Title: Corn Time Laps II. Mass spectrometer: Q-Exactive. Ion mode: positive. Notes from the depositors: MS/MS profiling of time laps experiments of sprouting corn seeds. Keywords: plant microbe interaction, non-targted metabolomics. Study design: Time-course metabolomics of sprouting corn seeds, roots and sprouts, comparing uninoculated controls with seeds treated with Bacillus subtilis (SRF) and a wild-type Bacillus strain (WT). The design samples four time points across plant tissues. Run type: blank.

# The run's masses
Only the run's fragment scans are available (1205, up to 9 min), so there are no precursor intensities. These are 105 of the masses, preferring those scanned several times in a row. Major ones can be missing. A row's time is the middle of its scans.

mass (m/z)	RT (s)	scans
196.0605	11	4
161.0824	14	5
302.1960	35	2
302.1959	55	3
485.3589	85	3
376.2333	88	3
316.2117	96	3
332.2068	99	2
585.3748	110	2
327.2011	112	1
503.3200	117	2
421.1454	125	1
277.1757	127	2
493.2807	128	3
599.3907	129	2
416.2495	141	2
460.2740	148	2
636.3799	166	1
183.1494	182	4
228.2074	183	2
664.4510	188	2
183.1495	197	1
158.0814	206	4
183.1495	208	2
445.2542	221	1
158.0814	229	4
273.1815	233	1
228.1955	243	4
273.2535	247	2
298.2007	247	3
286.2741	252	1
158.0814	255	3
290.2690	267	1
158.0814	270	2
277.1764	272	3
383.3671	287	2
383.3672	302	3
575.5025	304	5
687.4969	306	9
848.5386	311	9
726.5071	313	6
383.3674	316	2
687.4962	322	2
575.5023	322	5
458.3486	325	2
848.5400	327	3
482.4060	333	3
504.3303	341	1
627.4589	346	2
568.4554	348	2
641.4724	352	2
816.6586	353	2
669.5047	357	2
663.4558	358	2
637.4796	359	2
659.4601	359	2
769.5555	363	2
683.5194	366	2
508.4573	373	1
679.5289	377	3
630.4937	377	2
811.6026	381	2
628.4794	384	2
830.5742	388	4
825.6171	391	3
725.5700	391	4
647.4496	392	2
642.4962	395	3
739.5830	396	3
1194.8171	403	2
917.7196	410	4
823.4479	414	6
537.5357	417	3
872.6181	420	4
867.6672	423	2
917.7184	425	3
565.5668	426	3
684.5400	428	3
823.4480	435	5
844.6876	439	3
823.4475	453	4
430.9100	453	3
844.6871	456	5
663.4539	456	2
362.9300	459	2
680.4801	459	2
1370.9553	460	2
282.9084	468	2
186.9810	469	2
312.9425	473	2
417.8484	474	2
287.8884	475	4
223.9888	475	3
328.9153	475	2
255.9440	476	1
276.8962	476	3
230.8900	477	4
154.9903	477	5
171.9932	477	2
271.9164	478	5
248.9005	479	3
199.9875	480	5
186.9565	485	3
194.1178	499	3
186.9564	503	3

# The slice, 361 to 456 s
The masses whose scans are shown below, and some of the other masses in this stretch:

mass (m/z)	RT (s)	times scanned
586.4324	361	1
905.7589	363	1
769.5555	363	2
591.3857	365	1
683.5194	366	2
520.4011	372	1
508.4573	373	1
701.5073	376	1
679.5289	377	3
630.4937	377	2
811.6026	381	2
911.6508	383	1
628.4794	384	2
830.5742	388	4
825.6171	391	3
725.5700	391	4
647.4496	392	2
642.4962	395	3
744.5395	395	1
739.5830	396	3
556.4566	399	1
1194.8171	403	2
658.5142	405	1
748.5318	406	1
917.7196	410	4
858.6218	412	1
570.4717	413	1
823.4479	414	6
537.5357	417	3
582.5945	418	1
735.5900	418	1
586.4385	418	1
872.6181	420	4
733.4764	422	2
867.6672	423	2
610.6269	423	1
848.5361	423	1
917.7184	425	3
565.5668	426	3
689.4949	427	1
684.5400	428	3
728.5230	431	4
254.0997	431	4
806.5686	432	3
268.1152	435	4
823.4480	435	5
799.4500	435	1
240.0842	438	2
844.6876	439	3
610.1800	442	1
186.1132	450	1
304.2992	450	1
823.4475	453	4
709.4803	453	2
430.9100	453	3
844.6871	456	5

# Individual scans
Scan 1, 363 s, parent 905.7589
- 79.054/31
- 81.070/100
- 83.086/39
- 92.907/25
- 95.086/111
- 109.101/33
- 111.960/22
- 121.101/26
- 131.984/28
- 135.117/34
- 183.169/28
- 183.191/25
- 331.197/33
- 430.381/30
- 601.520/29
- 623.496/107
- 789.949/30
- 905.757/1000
Tentative composition C59H101O6+.
Assigned peaks: 905.757 C59H101O6+ (precursor); 601.520 C39H69O4+; 135.117 C10H15+; 121.101 C9H13+; 109.101 C8H13+; 95.086 C7H11+; 83.086 C6H11+; 81.070 C6H9+; 79.054 C6H7+

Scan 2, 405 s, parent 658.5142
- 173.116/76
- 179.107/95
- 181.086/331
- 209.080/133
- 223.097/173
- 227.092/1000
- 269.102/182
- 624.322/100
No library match. Formula candidates: C37H73NO6P+ 0.44.

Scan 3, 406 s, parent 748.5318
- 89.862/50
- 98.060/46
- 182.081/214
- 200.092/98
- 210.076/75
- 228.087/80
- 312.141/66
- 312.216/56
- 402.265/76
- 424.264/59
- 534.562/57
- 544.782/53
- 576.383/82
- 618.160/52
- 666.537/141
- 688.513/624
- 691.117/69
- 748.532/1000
Tentative composition C41H75NNaO9+.
Assigned peaks: 748.532 C41H75NNaO9+ (precursor); 688.513 C39H71NNaO7+; 576.383 C31H55NNaO7+; 534.562 C36H72NO+; 424.264 C21H39NNaO6+; 312.141 C13H23NNaO6+; 228.087 C10H14NO5+; 210.076 C10H12NO4+; 200.092 C9H14NO4+; 182.081 C9H12NO3+; 98.060 C5H8NO+

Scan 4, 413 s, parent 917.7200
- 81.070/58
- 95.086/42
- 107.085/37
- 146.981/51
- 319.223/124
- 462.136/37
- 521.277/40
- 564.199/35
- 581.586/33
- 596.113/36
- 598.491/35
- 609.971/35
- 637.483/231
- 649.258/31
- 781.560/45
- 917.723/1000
Tentative composition C57H98NaO7+.
Assigned peaks: 917.723 C57H98NaO7+ (precursor); 581.586 C38H77O3+; 319.223 C18H32NaO3+; 107.085 C8H11+; 95.086 C7H11+; 81.070 C6H9+

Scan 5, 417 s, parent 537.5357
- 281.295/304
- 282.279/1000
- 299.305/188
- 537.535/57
[M+H]+ of C34H68N2O2; probably N-[2-(hexadecanoylamino)ethyl]hexadecanamide, CCCCCCCCCCCCCCCC(=O)NCCNC(=O)CCCCCCCCCCCCCCC or a near isomer. Class: Fatty Acyls.
Assigned peaks: 537.535 C34H69N2O2+ (precursor); 299.305 C18H39N2O+; 282.279 C18H36NO+; 281.295 C18H37N2+

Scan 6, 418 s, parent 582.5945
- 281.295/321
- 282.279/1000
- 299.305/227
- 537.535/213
Tentatively N-[2-(hexadecanoylamino)ethyl]octadecanamide, CCCCCCCCCCCCCCCCCC(=O)NCCNC(=O)CCCCCCCCCCCCCCC or a related isomer (C36H72N2O2, [M+NH4]+).
Assigned peaks: 537.535 C34H69N2O2+; 299.305 C18H39N2O+; 282.279 C18H36NO+; 281.295 C18H37N2+

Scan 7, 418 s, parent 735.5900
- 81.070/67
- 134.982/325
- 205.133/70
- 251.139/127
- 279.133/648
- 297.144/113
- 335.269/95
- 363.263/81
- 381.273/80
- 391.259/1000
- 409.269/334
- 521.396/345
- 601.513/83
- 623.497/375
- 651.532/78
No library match. Formula candidates: C43H79N2O7+ 0.12. Fragments with one fitting formula: 81.070 C6H9+.

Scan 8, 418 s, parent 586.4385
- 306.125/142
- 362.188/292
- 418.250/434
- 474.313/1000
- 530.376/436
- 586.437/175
Ion C36H61NO3P+, likely [M+H]+ of C36H60NO3P; structure open. Class: Benzene and substituted derivatives.
Structure candidates for C36H60NO3P [M+H]+, most likely first: CCCCN(CCCC)P(=O)(Oc1ccc(C(C)(C)C)cc1C(C)(C)C)Oc1ccc(C(C)(C)C)cc1C(C)(C)C (in silico), p=0.11; CC(C)(C)c1cc(C(C)(C)C)c(OP(N)(=O)Oc2c(C(C)(C)C)cc(C(C)(C)C)cc2C(C)(C)C)c(C(C)(C)C)c1 (in silico), p=0.03; not listed, p=0.86
Assigned peaks: 586.437 C36H61NO3P+ (precursor); 530.376 C32H53NO3P+; 474.313 C28H45NO3P+; 418.250 C24H37NO3P+; 362.188 C20H29NO3P+; 306.125 C16H21NO3P+

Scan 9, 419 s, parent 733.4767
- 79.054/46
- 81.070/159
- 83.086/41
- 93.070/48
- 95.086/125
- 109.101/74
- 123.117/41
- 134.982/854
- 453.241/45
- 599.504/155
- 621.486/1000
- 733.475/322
Tentative composition C40H71NaO8P+. Class: Glycerophospholipids.
Assigned peaks: 733.475 C40H71NaO8P+ (precursor); 134.982 CH5NaO4P+; 123.117 C9H15+; 109.101 C8H13+; 95.086 C7H11+; 93.070 C7H9+; 83.086 C6H11+; 81.070 C6H9+; 79.054 C6H7+

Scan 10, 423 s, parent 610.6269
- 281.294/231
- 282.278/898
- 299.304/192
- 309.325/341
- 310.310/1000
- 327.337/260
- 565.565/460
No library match. Formula candidates: C38H80N3O2+ 0.19. Mass differences fit C2H7N to 565.565.

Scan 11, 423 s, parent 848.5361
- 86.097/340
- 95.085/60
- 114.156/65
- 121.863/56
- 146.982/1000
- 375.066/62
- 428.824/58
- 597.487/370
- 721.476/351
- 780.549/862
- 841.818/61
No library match. No confident formula. Fragments with one fitting formula: 95.085 C7H11+, 86.097 C5H12N+.

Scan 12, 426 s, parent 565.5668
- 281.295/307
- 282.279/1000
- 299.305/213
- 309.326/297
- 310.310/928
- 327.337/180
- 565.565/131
[M+H]+ of C36H72N2O2; probably N-[2-(hexadecanoylamino)ethyl]octadecanamide, CCCCCCCCCCCCCCCCCC(=O)NCCNC(=O)CCCCCCCCCCCCCCC or a near isomer.
Assigned peaks: 565.565 C36H73N2O2+ (precursor); 327.337 C20H43N2O+; 310.310 C20H40NO+; 309.326 C20H41N2+; 299.305 C18H39N2O+; 282.279 C18H36NO+; 281.295 C18H37N2+

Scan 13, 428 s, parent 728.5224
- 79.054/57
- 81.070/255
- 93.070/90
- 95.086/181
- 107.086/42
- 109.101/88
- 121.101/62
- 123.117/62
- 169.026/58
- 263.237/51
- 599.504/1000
[M+NH4]+ of C40H71O8P; probably CCCCCC=CCC=CCCCCCCCC(=O)OCC(COP(=O)(O)OC)OC(=O)CCCCCCCC=CCC=CCCCCC or a near isomer.
Assigned peaks: 599.504 C39H67O4+; 263.237 C18H31O+; 169.026 C4H10O5P+; 123.117 C9H15+; 121.101 C9H13+; 109.101 C8H13+; 107.086 C8H11+; 95.086 C7H11+; 93.070 C7H9+; 81.070 C6H9+; 79.054 C6H7+

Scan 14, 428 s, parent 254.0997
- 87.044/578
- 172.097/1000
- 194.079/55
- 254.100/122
Tentatively 2-[acetyl(2-acetyloxyethyl)amino]ethyl acetate, CC(=O)OCCN(CCOC(C)=O)C(C)=O (C10H17NO5, [M+Na]+).
Structure candidates for C10H17NO5 [M+Na]+, most likely first: 2-[acetyl(2-acetyloxyethyl)amino]ethyl acetate, CC(=O)OCCN(CCOC(C)=O)C(C)=O, p=0.65; not listed, p=0.35
Assigned peaks: 254.100 C10H17NNaO5+ (precursor); 194.079 C8H13NNaO3+; 172.097 C8H14NO3+; 87.044 C4H7O2+

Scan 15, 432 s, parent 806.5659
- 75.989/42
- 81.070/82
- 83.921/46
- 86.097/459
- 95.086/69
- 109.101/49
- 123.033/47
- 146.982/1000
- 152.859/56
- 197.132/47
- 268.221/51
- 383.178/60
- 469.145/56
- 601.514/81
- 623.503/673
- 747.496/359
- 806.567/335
Tentative composition C44H82NNaO8P+.
Assigned peaks: 806.567 C44H82NNaO8P+ (precursor); 747.496 C41H73NaO8P+; 197.132 C15H17+; 146.982 C2H5NaO4P+; 109.101 C8H13+; 95.086 C7H11+; 86.097 C5H12N+; 81.070 C6H9+

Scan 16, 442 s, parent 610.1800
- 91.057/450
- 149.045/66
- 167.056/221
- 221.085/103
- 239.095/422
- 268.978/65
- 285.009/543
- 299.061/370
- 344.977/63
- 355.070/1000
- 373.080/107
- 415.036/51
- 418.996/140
Reads as siloxane background ion.

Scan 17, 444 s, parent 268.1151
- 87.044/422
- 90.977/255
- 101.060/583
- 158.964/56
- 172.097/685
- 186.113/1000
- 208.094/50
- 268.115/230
Ion C11H19NNaO5+, likely [M+Na]+ of C11H19NO5; structure open. Class: Carboxylic acids and derivatives. Another ion of the same compound would help confirm this.
Assigned peaks: 268.115 C11H19NNaO5+ (precursor); 208.094 C9H15NNaO3+; 186.113 C9H16NO3+; 172.097 C8H14NO3+; 101.060 C5H9O2+; 87.044 C4H7O2+

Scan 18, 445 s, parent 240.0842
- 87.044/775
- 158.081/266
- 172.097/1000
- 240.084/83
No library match. Formula candidates: C9H15NNaO5+ 0.10. Fragments with one fitting formula: 87.044 C4H7O2+.

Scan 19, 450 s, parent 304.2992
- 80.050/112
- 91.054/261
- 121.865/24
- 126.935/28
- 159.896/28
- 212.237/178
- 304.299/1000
Tentatively Benzododecinium, CCCCCCCCCCCC[N+](C)(C)Cc1ccccc1 or a related isomer (C21H38N, [M]+).
Assigned peaks: 304.299 C21H38N+ (precursor); 212.237 C14H30N+; 91.054 C7H7+; 80.050 C5H6N+

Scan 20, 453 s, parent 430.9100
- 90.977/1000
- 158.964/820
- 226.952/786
Reads as salt cluster ion.

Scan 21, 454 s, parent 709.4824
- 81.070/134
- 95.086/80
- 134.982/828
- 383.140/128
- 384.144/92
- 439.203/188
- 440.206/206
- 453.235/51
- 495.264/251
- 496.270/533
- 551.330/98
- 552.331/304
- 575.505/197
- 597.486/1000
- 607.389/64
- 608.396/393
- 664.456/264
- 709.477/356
The ion is C38H71NaO8P+.

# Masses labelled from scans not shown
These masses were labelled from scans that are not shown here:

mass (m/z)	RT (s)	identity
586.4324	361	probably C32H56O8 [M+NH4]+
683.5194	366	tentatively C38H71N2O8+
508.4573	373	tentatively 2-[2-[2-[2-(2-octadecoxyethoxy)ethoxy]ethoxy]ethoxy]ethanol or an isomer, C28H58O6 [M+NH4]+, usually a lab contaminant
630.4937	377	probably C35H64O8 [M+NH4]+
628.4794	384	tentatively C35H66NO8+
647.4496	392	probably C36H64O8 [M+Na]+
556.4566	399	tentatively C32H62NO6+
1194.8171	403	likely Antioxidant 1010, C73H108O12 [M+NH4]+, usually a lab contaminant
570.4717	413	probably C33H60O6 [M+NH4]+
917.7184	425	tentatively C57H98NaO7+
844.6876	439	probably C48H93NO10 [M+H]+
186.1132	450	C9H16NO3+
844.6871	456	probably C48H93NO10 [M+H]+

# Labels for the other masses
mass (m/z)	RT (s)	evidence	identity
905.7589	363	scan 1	tentatively C59H101O6+
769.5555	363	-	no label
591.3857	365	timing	probably [M+Na]+ of the molecule that gives 586.4324 (C32H56O8)
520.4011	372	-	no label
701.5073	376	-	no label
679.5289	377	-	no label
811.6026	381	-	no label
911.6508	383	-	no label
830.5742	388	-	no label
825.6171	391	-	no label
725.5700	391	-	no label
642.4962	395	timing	probably [M+NH4]+ of the molecule that gives 647.4496 (C36H64O8)
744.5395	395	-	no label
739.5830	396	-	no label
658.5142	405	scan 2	no label
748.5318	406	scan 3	tentatively C41H75NNaO9+
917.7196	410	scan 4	tentatively C57H98NaO7+
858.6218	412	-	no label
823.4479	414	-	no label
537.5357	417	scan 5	likely N-[2-(hexadecanoylamino)ethyl]hexadecanamide or an isomer, C34H68N2O2 [M+H]+, usually a lab contaminant
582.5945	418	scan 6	tentatively N-[2-(hexadecanoylamino)ethyl]octadecanamide or an isomer, C36H72N2O2 [M+NH4]+, usually a lab contaminant
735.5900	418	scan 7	no label
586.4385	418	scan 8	probably C36H60NO3P [M+H]+
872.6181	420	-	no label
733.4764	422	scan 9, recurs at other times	tentatively C40H71NaO8P+ (perhaps background, or a peak's tail)
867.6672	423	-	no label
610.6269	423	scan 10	no label
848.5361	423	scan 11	no label
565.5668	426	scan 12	likely N-[2-(hexadecanoylamino)ethyl]octadecanamide or an isomer, C36H72N2O2 [M+H]+, usually a lab contaminant
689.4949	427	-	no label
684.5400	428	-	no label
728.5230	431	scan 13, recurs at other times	likely CCCCCC=CCC=CCCCCCCCC(=O)OCC(COP(=O)(O)OC)OC(=O)CCCCCCCC=CCC=CCCCCC or an isomer, C40H71O8P [M+NH4]+ (perhaps background, or a peak's tail)
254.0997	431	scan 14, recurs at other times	tentatively 2-[acetyl(2-acetyloxyethyl)amino]ethyl acetate, C10H17NO5 [M+Na]+, usually a lab contaminant (perhaps background, or a peak's tail)
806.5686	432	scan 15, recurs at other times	tentatively C44H82NNaO8P+ (perhaps background, or a peak's tail)
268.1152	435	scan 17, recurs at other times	probably C11H19NO5 [M+Na]+ (perhaps background, or a peak's tail)
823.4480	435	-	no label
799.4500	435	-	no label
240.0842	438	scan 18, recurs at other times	no label (perhaps background, or a peak's tail)
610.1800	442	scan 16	probably a siloxane background ion
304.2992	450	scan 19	tentatively Benzododecinium or an isomer, C21H38N [M]+, usually a lab contaminant
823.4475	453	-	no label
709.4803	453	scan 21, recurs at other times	probably C38H71NaO8P+ (perhaps background, or a peak's tail)
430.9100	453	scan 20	probably a salt cluster ion

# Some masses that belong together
- At 361 s, 2 masses probably come from one molecule, C32H56O8: 586.4324 [M+NH4]+ and 591.3857 [M+Na]+.
- At 392 s, 2 masses probably come from one molecule, C36H64O8: 647.4496 [M+Na]+ and 642.4962 [M+NH4]+.